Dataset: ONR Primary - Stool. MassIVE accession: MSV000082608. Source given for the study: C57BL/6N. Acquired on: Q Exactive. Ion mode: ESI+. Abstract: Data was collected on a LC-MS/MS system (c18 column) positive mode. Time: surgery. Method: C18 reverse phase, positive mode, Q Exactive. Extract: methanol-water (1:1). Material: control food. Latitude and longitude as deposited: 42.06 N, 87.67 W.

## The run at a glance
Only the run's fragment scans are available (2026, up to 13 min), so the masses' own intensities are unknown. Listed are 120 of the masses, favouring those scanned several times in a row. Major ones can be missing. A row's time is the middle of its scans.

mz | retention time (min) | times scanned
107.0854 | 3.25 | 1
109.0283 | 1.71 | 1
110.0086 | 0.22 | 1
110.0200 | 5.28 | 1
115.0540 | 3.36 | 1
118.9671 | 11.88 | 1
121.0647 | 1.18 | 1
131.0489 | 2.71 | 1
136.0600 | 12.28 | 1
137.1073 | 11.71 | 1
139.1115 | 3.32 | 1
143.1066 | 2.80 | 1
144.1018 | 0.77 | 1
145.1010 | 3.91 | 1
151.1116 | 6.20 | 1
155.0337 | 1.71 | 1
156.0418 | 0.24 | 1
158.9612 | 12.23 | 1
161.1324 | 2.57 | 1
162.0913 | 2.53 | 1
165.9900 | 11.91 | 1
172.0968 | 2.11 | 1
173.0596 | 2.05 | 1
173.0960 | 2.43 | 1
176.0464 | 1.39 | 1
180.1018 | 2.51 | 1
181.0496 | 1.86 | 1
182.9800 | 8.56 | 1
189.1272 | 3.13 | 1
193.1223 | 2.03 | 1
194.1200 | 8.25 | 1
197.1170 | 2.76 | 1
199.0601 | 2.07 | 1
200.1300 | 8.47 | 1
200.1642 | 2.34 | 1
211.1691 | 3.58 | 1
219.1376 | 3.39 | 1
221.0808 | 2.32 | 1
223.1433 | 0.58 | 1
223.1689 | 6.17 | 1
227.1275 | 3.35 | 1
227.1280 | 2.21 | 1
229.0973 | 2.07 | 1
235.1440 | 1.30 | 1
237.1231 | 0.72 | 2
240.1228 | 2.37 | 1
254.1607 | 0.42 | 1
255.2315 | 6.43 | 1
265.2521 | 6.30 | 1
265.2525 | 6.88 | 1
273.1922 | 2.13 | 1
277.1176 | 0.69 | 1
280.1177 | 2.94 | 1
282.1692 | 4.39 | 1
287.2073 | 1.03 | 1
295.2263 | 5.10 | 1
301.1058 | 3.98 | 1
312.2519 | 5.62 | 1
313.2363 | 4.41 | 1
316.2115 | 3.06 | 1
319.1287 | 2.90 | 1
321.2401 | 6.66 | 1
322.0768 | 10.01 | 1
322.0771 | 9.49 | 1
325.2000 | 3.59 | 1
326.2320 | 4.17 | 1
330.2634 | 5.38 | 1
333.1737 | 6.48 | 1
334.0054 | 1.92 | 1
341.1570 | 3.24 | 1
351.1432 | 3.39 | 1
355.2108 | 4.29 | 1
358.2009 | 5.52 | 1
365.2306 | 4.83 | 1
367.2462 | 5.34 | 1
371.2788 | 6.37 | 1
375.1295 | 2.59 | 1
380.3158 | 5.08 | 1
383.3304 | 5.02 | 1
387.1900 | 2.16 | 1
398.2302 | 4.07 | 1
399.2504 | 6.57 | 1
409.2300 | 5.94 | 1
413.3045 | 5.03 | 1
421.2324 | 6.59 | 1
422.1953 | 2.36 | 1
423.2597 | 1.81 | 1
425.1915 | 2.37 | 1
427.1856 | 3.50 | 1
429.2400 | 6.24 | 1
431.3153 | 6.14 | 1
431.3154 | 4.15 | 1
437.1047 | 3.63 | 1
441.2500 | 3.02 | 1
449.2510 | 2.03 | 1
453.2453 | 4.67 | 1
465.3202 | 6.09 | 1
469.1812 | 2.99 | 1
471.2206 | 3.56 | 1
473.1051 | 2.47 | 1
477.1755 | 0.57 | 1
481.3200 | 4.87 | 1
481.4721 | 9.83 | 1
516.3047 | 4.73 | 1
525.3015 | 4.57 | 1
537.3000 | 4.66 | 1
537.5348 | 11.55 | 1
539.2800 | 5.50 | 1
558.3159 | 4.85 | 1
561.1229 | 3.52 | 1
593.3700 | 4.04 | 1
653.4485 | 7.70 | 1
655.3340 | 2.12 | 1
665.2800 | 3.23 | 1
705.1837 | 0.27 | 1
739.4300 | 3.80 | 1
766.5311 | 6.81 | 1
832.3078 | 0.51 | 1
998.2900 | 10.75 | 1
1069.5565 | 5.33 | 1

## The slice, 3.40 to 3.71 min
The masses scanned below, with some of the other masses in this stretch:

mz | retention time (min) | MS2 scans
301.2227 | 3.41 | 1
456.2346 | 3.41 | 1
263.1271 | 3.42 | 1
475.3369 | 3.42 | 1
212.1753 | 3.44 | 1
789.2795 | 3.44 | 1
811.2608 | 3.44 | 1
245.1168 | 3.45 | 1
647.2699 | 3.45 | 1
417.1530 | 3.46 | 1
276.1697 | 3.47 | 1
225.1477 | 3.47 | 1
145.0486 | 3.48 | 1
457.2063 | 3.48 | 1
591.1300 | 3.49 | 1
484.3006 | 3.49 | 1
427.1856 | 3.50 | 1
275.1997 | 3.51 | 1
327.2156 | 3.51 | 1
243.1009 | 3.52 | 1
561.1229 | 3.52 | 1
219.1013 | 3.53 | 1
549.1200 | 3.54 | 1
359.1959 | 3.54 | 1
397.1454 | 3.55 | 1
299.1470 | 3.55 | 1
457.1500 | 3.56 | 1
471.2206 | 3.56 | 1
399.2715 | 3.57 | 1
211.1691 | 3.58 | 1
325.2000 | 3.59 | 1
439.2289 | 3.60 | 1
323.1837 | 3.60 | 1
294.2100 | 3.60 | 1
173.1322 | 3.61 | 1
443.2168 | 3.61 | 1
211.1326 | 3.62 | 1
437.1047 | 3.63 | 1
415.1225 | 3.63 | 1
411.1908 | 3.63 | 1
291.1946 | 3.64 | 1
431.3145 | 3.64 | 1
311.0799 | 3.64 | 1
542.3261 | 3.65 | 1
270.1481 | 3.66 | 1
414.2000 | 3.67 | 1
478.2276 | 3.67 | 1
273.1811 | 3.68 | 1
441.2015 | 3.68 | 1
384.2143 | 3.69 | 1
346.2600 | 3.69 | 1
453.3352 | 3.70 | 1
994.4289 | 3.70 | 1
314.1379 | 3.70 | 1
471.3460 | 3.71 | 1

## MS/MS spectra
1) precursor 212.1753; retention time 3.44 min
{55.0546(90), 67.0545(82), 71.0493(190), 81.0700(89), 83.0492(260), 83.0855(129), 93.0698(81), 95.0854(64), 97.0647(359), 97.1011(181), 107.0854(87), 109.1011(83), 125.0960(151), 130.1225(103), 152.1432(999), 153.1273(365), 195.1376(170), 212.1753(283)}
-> Ion formula probably C11H22N3O+.
Peak assignments: 55.0546 = C4H7+; 67.0545 = C5H7+; 71.0493 = C4H7O+; 81.0700 = C6H9+; 83.0492 = C5H7O+; 83.0855 = C6H11+; 93.0698 = C7H9+; 95.0854 = C7H11+; 97.0647 = C6H9O+; 97.1011 = C7H13+; 107.0854 = C8H11+; 109.1011 = C8H13+; 125.0960 = C8H13O+ loss of C3H9N3; 130.1225 = C7H16NO+ loss of C4H6N2; 152.1432 = C10H18N+ loss of CH4N2O; 153.1273 = C10H17O+ loss of CH5N3; 212.1753 = C11H22N3O+ precursor

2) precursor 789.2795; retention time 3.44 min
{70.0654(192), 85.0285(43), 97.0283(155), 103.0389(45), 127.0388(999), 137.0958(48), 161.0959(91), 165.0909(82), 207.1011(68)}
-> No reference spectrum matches. Formula: undetermined. By mass alone: 127.0388 C6H7O3+, 97.0283 C5H5O2+, 70.0654 C4H8N+. Often a marker: 70.0654 (proline immonium); isomers are possible.

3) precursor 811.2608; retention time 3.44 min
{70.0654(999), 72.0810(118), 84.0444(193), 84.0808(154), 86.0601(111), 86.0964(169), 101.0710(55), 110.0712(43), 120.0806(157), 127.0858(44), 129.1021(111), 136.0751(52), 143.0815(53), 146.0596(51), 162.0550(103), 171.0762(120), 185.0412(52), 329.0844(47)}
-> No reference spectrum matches. Formula: undetermined. By mass alone: 171.0762 C7H11N2O3+, 143.0815 C6H11N2O2+, 129.1021 C6H13N2O+, 120.0806 C8H10N+, 101.0710 C4H9N2O+, 86.0964 C5H12N+, 86.0601 C4H8NO+, 84.0808 C5H10N+, 84.0444 C4H6NO+, 72.0810 C4H10N+, 70.0654 C4H8N+. Often a marker: 120.0806 (phenylalanine immonium), 86.0964 (leucine or isoleucine immonium), 84.0808 (lysine or pipecolate immonium); isomers are possible.

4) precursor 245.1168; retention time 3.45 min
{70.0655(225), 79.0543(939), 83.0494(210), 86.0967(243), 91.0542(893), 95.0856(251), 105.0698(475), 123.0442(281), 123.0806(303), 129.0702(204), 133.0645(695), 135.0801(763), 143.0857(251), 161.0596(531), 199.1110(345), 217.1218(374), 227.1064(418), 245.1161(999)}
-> Precursor ion composition C15H17O3+; no structure assigned.
Peak assignments: 79.0543 = C6H7+; 83.0494 = C5H7O+; 91.0542 = C7H7+; 95.0856 = C7H11+; 105.0698 = C8H9+; 123.0442 = C7H7O2+; 123.0806 = C8H11O+; 129.0702 = C10H9+; 133.0645 = C9H9O+; 135.0801 = C9H11O+; 143.0857 = C11H11+; 161.0596 = C10H9O2+ loss of C5H8O; 199.1110 = C14H15O+ loss of CH2O2; 217.1218 = C14H17O2+ loss of CO; 227.1064 = C15H15O2+ loss of H2O; 245.1161 = C15H17O3+ precursor

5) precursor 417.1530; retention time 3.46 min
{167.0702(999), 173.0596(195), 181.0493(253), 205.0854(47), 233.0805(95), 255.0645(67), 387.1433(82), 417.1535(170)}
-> Composition C22H25O8+; not identified further. Likely class: Furanoid lignans.
Peak assignments: 167.0702 = C9H11O3+; 173.0596 = C11H9O2+; 181.0493 = C9H9O4+; 205.0854 = C12H13O3+; 233.0805 = C13H13O4+; 255.0645 = C15H11O4+; 387.1433 = C21H23O7+ loss of CH2O; 417.1535 = C22H25O8+ precursor
Structure candidates for C22H26O9 [M+H-H2O]+, most likely first: Ciwujiatone, COc1cc(C(=O)C2COC(c3cc(OC)c(O)c(OC)c3)C2CO)cc(OC)c1O 0.34; something else 0.66

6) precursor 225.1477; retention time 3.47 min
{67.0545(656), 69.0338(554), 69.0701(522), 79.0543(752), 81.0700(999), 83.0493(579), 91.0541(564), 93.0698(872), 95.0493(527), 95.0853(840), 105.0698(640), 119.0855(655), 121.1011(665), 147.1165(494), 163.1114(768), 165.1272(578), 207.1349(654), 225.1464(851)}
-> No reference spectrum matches. Formula: undetermined. Losses from the precursor: C2H4O2 to 165.1272. By mass alone: 165.1272 C11H17O+, 163.1114 C11H15O+, 147.1165 C11H15+, 121.1011 C9H13+, 119.0855 C9H11+, 105.0698 C8H9+, 95.0853 C7H11+, 95.0493 C6H7O+, 93.0698 C7H9+, 91.0541 C7H7+, 83.0493 C5H7O+, 81.0700 C6H9+, 79.0543 C6H7+, 69.0701 C5H9+, 69.0338 C4H5O+, 67.0545 C5H7+. Often a marker: 91.0541 (benzyl or tropylium); isomers are possible.

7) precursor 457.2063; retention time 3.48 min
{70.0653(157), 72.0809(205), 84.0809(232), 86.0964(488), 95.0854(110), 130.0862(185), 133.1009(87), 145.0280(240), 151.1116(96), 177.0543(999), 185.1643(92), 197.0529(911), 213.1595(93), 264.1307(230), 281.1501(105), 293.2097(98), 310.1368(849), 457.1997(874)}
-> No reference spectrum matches. Formula: undetermined. By mass alone: 151.1116 C10H15O+, 133.1009 C10H13+, 130.0862 C6H12NO2+, 95.0854 C7H11+, 86.0964 C5H12N+, 84.0809 C5H10N+, 72.0809 C4H10N+, 70.0653 C4H8N+. Often a marker: 86.0964 (leucine or isoleucine immonium), 84.0809 (lysine or pipecolate immonium), 70.0653 (proline immonium); isomers are possible.

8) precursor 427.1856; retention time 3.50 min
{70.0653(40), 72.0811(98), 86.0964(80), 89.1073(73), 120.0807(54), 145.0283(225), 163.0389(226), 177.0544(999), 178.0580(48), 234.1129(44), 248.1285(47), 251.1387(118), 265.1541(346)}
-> Likely formula C23H26N2O6 ([M+H]+, ion C23H27N2O6+). Likely class: Phenols.
Peak assignments: 70.0653 = C4H8N+; 72.0811 = C4H10N+; 86.0964 = C5H12N+; 89.1073 = C4H13N2+; 120.0807 = C8H10N+; 145.0283 = C9H5O2+; 163.0389 = C9H7O3+; 177.0544 = C10H9O3+; 234.1129 = C13H16NO3+; 248.1285 = C14H18NO3+; 251.1387 = C13H19N2O3+; 265.1541 = C14H21N2O3+
Structure candidates for C23H26N2O6 [M+H]+, most likely first: COc1cc(C=CC(=O)NCCCCNC(=O)C=Cc2ccc(O)c(O)c2)ccc1O (in silico) 0.20; something else 0.80

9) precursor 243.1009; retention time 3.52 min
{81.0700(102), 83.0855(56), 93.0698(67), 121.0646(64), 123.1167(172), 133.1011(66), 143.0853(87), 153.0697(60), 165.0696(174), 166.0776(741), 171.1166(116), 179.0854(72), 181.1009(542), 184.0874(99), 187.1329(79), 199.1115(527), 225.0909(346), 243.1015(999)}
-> Composition C15H15O3+; not identified further. Likely class: Benzene and substituted derivatives.
Peak assignments: 81.0700 = C6H9+; 93.0698 = C7H9+; 121.0646 = C8H9O+; 143.0853 = C11H11+; 153.0697 = C12H9+ loss of C3H6O3; 165.0696 = C13H9+ loss of C2H6O3; 166.0776 = C13H10+•; 171.1166 = C13H15+ loss of C2O3; 179.0854 = C14H11+ loss of CH2O2 + H2O; 181.1009 = C14H13+ loss of CH2O3; 184.0874 = C13H12O+•; 199.1115 = C14H15O+ loss of CO2; 225.0909 = C15H13O2+ loss of H2O; 243.1015 = C15H15O3+ precursor

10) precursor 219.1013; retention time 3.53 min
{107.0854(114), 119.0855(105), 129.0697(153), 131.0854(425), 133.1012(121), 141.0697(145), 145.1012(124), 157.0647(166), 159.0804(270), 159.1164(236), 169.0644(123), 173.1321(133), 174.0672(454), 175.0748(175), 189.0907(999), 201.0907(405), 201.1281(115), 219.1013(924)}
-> Composition C13H15O3+; not identified further.
Peak assignments: 107.0854 = C8H11+; 119.0855 = C9H11+; 129.0697 = C10H9+ loss of C3H6O3; 131.0854 = C10H11+ loss of C3H4O3; 133.1012 = C10H13+ loss of C3H2O3; 141.0697 = C11H9+ loss of C2H6O3; 145.1012 = C11H13+ loss of C2H2O3; 157.0647 = C11H9O+ loss of C2H6O2; 159.0804 = C11H11O+ loss of C2H4O2; 169.0644 = C12H9O+; 174.0672 = C11H10O2+•; 175.0748 = C11H11O2+ loss of C2H4O; 189.0907 = C12H13O2+ loss of CH2O; 201.0907 = C13H13O2+ loss of H2O; 219.1013 = C13H15O3+ precursor

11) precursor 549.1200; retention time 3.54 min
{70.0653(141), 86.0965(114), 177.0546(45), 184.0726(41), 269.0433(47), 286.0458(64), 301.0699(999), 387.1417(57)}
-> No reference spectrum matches. Formula: undetermined. By mass alone: 86.0965 C5H12N+, 70.0653 C4H8N+.

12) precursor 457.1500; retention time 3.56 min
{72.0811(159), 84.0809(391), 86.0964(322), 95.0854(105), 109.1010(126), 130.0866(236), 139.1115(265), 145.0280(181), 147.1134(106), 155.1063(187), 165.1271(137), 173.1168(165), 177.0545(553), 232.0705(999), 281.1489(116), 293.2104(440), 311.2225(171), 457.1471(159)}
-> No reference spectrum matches. Formula: undetermined. By mass alone: 173.1168 C9H17O3+, 165.1271 C11H17O+, 155.1063 C9H15O2+, 139.1115 C9H15O+, 130.0866 C6H12NO2+, 109.1010 C8H13+, 95.0854 C7H11+, 86.0964 C5H12N+, 84.0809 C5H10N+, 72.0811 C4H10N+. Often a marker: 86.0964 (leucine or isoleucine immonium), 84.0809 (lysine or pipecolate immonium); isomers are possible.

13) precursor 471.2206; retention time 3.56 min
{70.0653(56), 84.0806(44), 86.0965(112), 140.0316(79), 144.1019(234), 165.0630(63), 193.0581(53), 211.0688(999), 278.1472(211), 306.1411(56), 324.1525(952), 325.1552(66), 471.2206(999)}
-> Likely formula C22H32N4O6 ([M+Na]+, ion C22H32N4NaO6+).
Peak assignments: 70.0653 = C4H8N+; 84.0806 = C5H10N+; 86.0965 = C5H12N+; 140.0316 = C4H7NNaO3+; 144.1019 = C7H14NO2+; 165.0630 = C6H10N2NaO2+; 193.0581 = C7H10N2NaO3+; 211.0688 = C7H12N2NaO4+; 278.1472 = C12H21N3NaO3+; 306.1411 = C13H21N3NaO4+; 324.1525 = C13H23N3NaO5+; 471.2206 = C22H32N4NaO6+ precursor

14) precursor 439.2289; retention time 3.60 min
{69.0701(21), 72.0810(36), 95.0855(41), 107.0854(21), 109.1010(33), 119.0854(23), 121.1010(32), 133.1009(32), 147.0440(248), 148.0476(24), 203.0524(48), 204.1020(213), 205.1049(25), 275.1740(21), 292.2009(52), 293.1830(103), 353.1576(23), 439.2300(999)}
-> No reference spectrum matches. Formula: undetermined. By mass alone: 133.1009 C10H13+, 121.1010 C9H13+, 119.0854 C9H11+, 109.1010 C8H13+, 107.0854 C8H11+, 95.0855 C7H11+, 72.0810 C4H10N+, 69.0701 C5H9+.

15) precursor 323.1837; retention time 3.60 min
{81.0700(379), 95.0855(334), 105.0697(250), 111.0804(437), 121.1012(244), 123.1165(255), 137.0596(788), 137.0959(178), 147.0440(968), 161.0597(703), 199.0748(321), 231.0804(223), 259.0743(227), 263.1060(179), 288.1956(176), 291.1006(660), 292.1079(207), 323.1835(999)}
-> Ion formula probably C18H27O5+. This scan alone may not settle the call.
Peak assignments: 81.0700 = C6H9+; 95.0855 = C7H11+; 105.0697 = C8H9+; 111.0804 = C7H11O+; 121.1012 = C9H13+; 123.1165 = C9H15+; 137.0596 = C8H9O2+; 137.0959 = C9H13O+; 147.0440 = C9H7O2+; 161.0597 = C10H9O2+; 323.1835 = C18H27O5+ precursor

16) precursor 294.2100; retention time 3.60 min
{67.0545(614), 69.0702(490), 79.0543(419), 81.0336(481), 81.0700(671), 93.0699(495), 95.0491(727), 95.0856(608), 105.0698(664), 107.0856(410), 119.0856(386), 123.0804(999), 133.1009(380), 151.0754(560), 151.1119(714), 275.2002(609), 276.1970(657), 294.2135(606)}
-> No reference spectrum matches. Ranked ion formulas (unconfirmed): C14H32NO3S+, score 0.12. By mass alone: 93.0699 C7H9+, 81.0700 C6H9+, 81.0336 C5H5O+, 79.0543 C6H7+, 69.0702 C5H9+, 67.0545 C5H7+.

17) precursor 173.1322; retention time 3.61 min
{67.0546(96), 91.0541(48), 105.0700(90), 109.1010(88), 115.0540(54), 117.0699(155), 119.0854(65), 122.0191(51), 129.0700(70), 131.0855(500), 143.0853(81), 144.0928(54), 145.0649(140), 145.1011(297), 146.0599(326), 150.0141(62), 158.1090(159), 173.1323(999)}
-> Ion formula probably C13H17+.
Peak assignments: 67.0546 = C5H7+; 91.0541 = C7H7+ loss of C6H10; 105.0700 = C8H9+ loss of C5H8; 109.1010 = C8H13+ loss of C5H4; 115.0540 = C9H7+ loss of C4H10; 117.0699 = C9H9+ loss of C4H8; 119.0854 = C9H11+ loss of C4H6; 129.0700 = C10H9+ loss of C3H8; 131.0855 = C10H11+ loss of C3H6; 143.0853 = C11H11+ loss of C2H6; 144.0928 = C11H12+•; 145.1011 = C11H13+ loss of C2H4; 158.1090 = C12H14+•; 173.1323 = C13H17+ precursor

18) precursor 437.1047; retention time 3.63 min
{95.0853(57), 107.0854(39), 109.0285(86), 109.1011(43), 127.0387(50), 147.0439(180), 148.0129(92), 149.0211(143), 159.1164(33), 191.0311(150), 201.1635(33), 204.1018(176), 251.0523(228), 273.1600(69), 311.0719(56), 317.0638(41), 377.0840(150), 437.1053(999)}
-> Likely formula C18H22O11 ([M+Na]+, ion C18H22NaO11+).
Peak assignments: 95.0853 = C7H11+; 107.0854 = C8H11+; 109.0285 = C6H5O2+; 109.1011 = C8H13+; 127.0387 = C6H7O3+; 147.0439 = C9H7O2+; 148.0129 = C6H5NaO3+•; 149.0211 = C6H6NaO3+; 159.1164 = C12H15+; 191.0311 = C8H8NaO4+; 251.0523 = C10H12NaO6+; 317.0638 = C14H14NaO7+; 377.0840 = C16H18NaO9+ loss of C2H4O2; 437.1053 = C18H22NaO11+ precursor

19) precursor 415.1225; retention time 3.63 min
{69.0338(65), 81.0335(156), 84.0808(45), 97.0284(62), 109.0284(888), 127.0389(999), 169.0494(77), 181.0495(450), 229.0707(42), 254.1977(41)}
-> Comes out with scan 18, and together they fit one molecule, C18H22O11, as [M+Na]+ there and [M+H]+ here. So this ion is probably C18H23O11+.
Peak assignments: 69.0338 = C4H5O+; 81.0335 = C5H5O+; 97.0284 = C5H5O2+; 109.0284 = C6H5O2+; 127.0389 = C6H7O3+; 169.0494 = C8H9O4+; 181.0495 = C9H9O4+; 229.0707 = C10H13O6+

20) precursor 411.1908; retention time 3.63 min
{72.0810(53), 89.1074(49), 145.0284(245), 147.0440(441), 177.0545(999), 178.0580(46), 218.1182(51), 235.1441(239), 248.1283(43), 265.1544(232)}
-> [M+H]+ of C23H26N2O5, probably COc1cc(C=CC(=O)NCCCCNC(=O)C=Cc2ccc(O)cc2)ccc1O. Likely class: Cinnamic acids and derivatives.
Peak assignments: 72.0810 = C4H10N+; 89.1074 = C4H13N2+; 145.0284 = C9H5O2+; 147.0440 = C9H7O2+ coumaroyl acylium; 177.0545 = C10H9O3+ feruloyl acylium; 218.1182 = C13H16NO2+; 235.1441 = C13H19N2O2+; 248.1283 = C14H18NO3+; 265.1544 = C14H21N2O3+
Structure candidates for C23H26N2O5 [M+H]+, most likely first: COc1cc(C=CC(=O)NCCCCNC(=O)C=Cc2ccc(O)cc2)ccc1O 0.73; Coumaroyl feruloylputrescine, COc1cc(C=CC(=O)N(CCCCN)C(=O)C=Cc2ccc(O)cc2)ccc1O 0.04; something else 0.23

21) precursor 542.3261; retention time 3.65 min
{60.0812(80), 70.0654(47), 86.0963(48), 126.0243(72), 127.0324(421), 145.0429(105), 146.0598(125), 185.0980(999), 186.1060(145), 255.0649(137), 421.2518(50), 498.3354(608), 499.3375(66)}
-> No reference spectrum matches. Formula: undetermined. Losses from the precursor: CO2 to 498.3354. By mass alone: 60.0812 C3H10N+.

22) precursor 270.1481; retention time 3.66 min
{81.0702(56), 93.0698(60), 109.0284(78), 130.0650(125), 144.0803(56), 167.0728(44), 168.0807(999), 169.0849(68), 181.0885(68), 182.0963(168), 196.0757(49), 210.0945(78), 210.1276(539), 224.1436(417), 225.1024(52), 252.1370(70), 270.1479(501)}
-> Composition C17H20NO2+; not identified further.
Peak assignments: 81.0702 = C6H9+; 93.0698 = C7H9+; 109.0284 = C6H5O2+; 130.0650 = C9H8N+; 144.0803 = C10H10N+; 168.0807 = C12H10N+; 182.0963 = C13H12N+ loss of C4H8O2; 196.0757 = C13H10NO+ loss of C4H10O; 210.1276 = C15H16N+ loss of C2H4O2; 224.1436 = C16H18N+ loss of CH2O2; 270.1479 = C17H20NO2+ precursor

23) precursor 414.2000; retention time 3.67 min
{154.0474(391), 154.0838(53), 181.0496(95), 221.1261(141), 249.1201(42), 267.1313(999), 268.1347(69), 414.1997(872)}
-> Likely formula C20H29N3O5 ([M+Na]+, ion C20H29N3NaO5+).
Peak assignments: 154.0474 = C5H9NNaO3+; 154.0838 = C6H13NNaO2+; 181.0496 = C9H9O4+; 221.1261 = C10H18N2NaO2+; 249.1201 = C11H18N2NaO3+; 267.1313 = C11H20N2NaO4+; 414.1997 = C20H29N3NaO5+ precursor

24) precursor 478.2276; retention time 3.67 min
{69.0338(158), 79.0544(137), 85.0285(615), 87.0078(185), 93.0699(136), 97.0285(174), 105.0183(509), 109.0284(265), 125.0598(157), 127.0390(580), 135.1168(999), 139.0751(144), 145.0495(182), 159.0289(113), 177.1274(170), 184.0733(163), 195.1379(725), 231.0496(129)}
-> Composition C21H36NO11+; not identified further.
Peak assignments: 69.0338 = C4H5O+; 79.0544 = C6H7+; 85.0285 = C4H5O2+; 87.0078 = C3H3O3+; 93.0699 = C7H9+; 97.0285 = C5H5O2+; 105.0183 = C3H5O4+; 109.0284 = C6H5O2+; 125.0598 = C7H9O2+; 127.0390 = C6H7O3+; 135.1168 = C10H15+; 139.0751 = C8H11O2+; 145.0495 = C6H9O4+; 159.0289 = C6H7O5+; 177.1274 = C12H17O+; 195.1379 = C12H19O2+; 231.0496 = C9H11O7+

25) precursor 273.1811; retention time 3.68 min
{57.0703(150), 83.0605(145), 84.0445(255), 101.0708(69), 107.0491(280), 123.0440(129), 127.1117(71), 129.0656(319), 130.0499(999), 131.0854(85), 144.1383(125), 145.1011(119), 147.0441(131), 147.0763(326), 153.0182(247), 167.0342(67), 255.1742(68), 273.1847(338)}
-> Tentatively N-octanoylglutamine, CCCCCCCC(=O)NC(CCC(N)=O)C(=O)O (C13H24N2O4, [M+H]+). Likely class: Carboxylic acids and derivatives.
Peak assignments: 57.0703 = C4H9+; 83.0605 = C4H7N2+; 84.0445 = C4H6NO+; 101.0708 = C4H9N2O+; 107.0491 = C7H7O+; 123.0440 = C7H7O2+; 127.1117 = C8H15O+; 129.0656 = C5H9N2O2+; 130.0499 = C5H8NO3+; 131.0854 = C10H11+; 144.1383 = C8H18NO+; 145.1011 = C11H13+; 147.0441 = C9H7O2+; 147.0763 = C5H11N2O3+
Structure candidates for C13H24N2O4 [M+H]+, most likely first: N-octanoylglutamine, CCCCCCCC(=O)NC(CCC(N)=O)C(=O)O 0.60; something else 0.40

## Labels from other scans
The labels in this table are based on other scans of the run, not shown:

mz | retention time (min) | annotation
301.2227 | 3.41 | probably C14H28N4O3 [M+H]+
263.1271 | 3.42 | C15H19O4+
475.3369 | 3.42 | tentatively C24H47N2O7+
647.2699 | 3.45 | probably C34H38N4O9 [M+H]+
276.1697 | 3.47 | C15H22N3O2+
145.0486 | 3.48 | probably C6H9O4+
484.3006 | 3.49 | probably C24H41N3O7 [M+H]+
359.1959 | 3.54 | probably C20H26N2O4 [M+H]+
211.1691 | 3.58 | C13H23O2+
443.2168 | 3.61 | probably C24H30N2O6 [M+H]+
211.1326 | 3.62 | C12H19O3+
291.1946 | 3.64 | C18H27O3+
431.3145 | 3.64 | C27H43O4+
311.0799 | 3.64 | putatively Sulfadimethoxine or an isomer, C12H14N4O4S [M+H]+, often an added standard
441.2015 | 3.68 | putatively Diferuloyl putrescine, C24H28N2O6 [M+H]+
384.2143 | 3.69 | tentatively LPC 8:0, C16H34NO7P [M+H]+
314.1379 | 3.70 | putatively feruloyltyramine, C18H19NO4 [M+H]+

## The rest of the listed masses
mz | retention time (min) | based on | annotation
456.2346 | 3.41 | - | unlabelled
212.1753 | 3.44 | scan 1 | tentatively C11H22N3O+
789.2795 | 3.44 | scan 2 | unlabelled
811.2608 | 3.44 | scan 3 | unlabelled
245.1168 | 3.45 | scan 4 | C15H17O3+
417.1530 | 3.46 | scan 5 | C22H25O8+
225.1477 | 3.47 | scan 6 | unlabelled
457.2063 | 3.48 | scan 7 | unlabelled
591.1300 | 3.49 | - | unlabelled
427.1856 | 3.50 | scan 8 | probably C23H26N2O6 [M+H]+
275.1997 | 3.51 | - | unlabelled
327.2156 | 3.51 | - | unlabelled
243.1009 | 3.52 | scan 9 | C15H15O3+
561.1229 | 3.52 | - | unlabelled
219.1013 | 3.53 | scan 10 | C13H15O3+
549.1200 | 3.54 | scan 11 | unlabelled
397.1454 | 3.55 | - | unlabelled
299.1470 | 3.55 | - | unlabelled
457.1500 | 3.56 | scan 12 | unlabelled
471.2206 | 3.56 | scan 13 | probably C22H32N4O6 [M+Na]+
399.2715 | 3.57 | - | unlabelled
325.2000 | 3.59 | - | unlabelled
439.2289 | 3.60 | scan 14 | unlabelled
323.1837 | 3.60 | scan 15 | tentatively C18H27O5+
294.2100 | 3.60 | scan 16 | unlabelled
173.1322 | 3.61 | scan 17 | tentatively C13H17+
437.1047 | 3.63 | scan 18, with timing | probably [M+Na]+ of the molecule that gives 415.1225 (C18H22O11)
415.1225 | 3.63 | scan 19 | probably C18H22O11 [M+H]+
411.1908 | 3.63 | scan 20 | likely COc1cc(C=CC(=O)NCCCCNC(=O)C=Cc2ccc(O)cc2)ccc1O, C23H26N2O5 [M+H]+
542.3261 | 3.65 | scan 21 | unlabelled
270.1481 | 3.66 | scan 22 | C17H20NO2+
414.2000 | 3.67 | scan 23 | probably C20H29N3O5 [M+Na]+
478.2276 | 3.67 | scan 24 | C21H36NO11+
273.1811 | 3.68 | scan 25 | tentatively N-octanoylglutamine, C13H24N2O4 [M+H]+
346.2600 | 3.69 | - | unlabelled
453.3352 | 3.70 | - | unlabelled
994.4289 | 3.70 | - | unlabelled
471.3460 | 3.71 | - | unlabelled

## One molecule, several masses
- At 3.63 min, 2 masses probably come from one molecule, C18H22O11: 415.1225 [M+H]+ and 437.1047 [M+Na]+.